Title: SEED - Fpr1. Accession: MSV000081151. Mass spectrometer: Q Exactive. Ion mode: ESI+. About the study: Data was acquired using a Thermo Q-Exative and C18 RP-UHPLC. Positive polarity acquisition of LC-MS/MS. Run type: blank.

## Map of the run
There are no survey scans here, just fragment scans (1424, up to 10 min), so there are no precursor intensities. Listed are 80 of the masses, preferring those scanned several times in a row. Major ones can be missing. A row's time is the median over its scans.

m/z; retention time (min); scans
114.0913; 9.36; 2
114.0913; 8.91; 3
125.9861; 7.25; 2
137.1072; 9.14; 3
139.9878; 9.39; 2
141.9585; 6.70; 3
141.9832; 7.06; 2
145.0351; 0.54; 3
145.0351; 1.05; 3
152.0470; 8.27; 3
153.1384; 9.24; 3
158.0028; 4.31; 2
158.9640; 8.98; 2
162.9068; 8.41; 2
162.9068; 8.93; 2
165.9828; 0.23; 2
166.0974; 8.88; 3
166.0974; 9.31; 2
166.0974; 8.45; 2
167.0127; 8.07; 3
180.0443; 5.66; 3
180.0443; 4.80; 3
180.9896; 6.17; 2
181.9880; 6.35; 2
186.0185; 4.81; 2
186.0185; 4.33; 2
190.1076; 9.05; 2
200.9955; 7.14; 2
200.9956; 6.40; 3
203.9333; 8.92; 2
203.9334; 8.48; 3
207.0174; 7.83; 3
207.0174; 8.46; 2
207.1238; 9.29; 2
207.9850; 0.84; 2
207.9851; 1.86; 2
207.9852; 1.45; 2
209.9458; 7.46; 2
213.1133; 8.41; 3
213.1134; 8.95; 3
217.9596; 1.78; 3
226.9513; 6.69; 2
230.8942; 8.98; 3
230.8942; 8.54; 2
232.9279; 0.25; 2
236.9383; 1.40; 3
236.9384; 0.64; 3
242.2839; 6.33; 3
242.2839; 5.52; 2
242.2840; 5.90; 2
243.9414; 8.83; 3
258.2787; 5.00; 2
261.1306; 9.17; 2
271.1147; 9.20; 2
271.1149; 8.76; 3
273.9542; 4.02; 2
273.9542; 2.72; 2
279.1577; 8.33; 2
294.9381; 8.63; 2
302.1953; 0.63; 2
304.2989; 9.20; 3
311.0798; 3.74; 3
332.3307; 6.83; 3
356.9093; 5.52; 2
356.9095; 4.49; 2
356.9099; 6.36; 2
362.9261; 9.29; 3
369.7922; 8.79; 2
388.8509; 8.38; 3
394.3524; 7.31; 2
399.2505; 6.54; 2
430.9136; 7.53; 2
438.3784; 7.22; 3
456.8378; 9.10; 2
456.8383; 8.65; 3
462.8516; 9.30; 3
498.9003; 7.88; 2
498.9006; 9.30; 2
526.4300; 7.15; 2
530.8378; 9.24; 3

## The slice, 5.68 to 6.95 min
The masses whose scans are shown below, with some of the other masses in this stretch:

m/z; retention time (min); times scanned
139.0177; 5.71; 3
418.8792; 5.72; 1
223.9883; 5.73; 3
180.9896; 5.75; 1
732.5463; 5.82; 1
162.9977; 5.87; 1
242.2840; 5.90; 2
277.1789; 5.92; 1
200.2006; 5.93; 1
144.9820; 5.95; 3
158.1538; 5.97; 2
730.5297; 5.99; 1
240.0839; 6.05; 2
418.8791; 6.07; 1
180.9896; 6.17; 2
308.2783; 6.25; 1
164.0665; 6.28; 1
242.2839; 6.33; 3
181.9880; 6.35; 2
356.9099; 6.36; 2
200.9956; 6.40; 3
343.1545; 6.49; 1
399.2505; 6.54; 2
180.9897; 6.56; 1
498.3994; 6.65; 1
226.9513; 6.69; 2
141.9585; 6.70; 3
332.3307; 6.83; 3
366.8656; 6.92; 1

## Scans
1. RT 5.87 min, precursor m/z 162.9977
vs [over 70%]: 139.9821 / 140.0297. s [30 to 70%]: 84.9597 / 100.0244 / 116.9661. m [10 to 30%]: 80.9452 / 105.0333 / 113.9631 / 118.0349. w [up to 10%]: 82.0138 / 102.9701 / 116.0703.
Reads as inorganic or metal-containing ion. This scan alone may not settle the call. (p = 0.78)

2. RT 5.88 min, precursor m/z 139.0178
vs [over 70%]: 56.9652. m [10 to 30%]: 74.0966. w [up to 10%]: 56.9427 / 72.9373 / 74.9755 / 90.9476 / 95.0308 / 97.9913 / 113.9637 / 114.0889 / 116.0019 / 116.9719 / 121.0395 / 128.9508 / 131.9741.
Reads as inorganic or metal-containing ion. (p = 0.80)

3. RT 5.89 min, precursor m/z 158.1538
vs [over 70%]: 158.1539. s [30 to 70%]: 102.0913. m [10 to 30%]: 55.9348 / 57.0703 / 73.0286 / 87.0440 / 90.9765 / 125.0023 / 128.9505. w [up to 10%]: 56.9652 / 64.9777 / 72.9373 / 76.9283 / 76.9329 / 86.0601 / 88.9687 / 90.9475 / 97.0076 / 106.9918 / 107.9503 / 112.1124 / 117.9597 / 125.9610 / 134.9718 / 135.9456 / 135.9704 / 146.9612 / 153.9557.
Likely formula C9H19NO ([M+H]+, ion C9H20NO+).

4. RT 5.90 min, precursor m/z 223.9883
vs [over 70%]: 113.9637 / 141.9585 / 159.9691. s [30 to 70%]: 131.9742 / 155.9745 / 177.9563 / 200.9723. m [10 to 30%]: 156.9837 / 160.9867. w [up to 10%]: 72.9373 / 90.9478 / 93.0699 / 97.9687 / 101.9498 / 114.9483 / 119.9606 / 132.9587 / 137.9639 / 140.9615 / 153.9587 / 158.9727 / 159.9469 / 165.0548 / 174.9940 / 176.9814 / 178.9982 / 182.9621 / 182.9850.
Reads as inorganic or metal-containing ion. (p = 0.80)

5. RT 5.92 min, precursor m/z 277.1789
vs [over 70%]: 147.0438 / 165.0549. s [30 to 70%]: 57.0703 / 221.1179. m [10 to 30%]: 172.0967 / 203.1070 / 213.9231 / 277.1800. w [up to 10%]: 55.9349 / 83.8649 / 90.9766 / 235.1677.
Likely 3,5-Di-tert-butyl-4-hydroxycinnamic acid, (E)-, CC(C)(C)c1cc(C=CC(=O)O)cc(C(C)(C)C)c1O (C17H24O3, [M+H]+). (p = 0.70). Likely class: Cinnamic acids and derivatives.
Peak assignments:
277.1800 C17H25O3+ precursor
221.1179 C13H17O3+ (C4H8 lost)
203.1070 C13H15O2+ (C4H10O lost)
165.0549 C9H9O3+
147.0438 C9H7O2+ coumaroyl acylium
57.0703 C4H9+
Structure candidates for C17H24O3 [M+H]+, most likely first:
3,5-Di-tert-butyl-4-hydroxycinnamic acid, (E)-, CC(C)(C)c1cc(C=CC(=O)O)cc(C(C)(C)C)c1O 0.70
6,8-ditert-butyl-2-hydroxy-2,3-dihydrochromen-4-one, CC(C)(C)c1cc2c(c(C(C)(C)C)c1)OC(O)CC2=O 0.04
not listed 0.26

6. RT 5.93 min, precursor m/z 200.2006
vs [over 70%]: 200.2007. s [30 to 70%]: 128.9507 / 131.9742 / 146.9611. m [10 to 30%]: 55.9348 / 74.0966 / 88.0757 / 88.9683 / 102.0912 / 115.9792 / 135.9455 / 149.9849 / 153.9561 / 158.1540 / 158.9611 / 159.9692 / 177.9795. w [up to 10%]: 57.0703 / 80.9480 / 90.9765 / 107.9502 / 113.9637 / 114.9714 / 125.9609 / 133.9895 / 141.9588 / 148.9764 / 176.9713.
Composition C12H26NO+; not identified further. This scan alone may not settle the call. Some main peaks are unassigned, so the spectrum may be mixed.

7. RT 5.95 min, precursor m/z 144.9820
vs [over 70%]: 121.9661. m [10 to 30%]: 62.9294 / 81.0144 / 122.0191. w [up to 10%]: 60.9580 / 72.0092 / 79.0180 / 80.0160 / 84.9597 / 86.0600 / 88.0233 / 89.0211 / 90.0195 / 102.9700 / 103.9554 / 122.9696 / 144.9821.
Reads as inorganic or metal-containing ion. This scan alone may not settle the call. (p = 0.78)

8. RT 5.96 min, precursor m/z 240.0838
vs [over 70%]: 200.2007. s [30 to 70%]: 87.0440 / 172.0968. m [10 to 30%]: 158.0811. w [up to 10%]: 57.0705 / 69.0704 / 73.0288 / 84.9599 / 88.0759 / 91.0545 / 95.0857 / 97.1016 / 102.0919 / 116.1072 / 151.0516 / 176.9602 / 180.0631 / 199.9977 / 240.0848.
Ion formula probably C9H15NNaO5+. Another ion of the same compound would help confirm this. (p = 0.77).
Peak assignments:
240.0848 C9H15NNaO5+ precursor
172.0968 C8H14NO3+ (CHNaO2 lost)
158.0811 C7H12NO3+ (C2H3NaO2 lost)
87.0440 C4H7O2+

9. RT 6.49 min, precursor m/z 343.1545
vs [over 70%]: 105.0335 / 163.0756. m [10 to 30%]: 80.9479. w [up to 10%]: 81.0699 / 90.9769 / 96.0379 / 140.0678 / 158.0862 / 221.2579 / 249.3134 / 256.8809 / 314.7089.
Formula candidates: C20H23O5+, score 0.60. Under C20H23O5+: fragment formulas: 163.0756 C10H11O2+, 105.0335 C7H5O+, 81.0699 C6H9+. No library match.

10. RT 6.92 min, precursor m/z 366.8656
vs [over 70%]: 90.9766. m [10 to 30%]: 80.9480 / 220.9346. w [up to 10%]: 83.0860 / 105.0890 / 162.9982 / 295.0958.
Reads as inorganic or metal-containing ion. (p = 0.80)

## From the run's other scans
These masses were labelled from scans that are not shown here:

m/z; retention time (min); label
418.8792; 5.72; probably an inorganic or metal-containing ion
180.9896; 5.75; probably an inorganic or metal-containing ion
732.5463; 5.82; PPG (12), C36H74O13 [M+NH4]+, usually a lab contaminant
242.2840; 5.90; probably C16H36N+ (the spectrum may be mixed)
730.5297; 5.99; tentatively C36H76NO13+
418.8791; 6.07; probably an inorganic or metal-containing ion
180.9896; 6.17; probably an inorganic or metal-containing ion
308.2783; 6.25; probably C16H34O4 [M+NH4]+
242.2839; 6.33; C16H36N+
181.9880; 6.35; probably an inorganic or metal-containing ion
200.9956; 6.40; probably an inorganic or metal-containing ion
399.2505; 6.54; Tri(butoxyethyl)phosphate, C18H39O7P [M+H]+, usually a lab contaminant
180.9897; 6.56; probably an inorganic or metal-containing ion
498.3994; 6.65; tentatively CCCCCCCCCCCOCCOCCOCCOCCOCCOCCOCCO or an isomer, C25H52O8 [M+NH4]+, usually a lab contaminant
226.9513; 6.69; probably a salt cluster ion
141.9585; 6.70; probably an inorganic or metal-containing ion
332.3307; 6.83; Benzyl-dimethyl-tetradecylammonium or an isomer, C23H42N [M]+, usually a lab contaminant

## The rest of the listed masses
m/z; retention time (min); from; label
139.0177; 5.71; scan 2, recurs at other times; probably an inorganic or metal-containing ion (perhaps background, or a peak's tail)
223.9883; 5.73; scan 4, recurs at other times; probably an inorganic or metal-containing ion (perhaps background, or a peak's tail)
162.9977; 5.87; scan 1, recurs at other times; probably an inorganic or metal-containing ion (perhaps background, or a peak's tail)
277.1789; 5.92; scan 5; likely 3,5-Di-tert-butyl-4-hydroxycinnamic acid, (E)-, C17H24O3 [M+H]+, usually a lab contaminant
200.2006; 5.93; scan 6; probably C12H26NO+ (the spectrum may be mixed)
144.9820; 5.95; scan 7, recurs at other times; probably an inorganic or metal-containing ion (perhaps background, or a peak's tail)
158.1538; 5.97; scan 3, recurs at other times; probably C9H19NO [M+H]+ (perhaps background, or a peak's tail)
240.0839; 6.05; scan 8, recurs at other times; tentatively C9H15NNaO5+ (perhaps background, or a peak's tail)
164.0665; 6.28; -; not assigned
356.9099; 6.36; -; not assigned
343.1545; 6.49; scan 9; not assigned
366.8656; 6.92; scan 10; probably an inorganic or metal-containing ion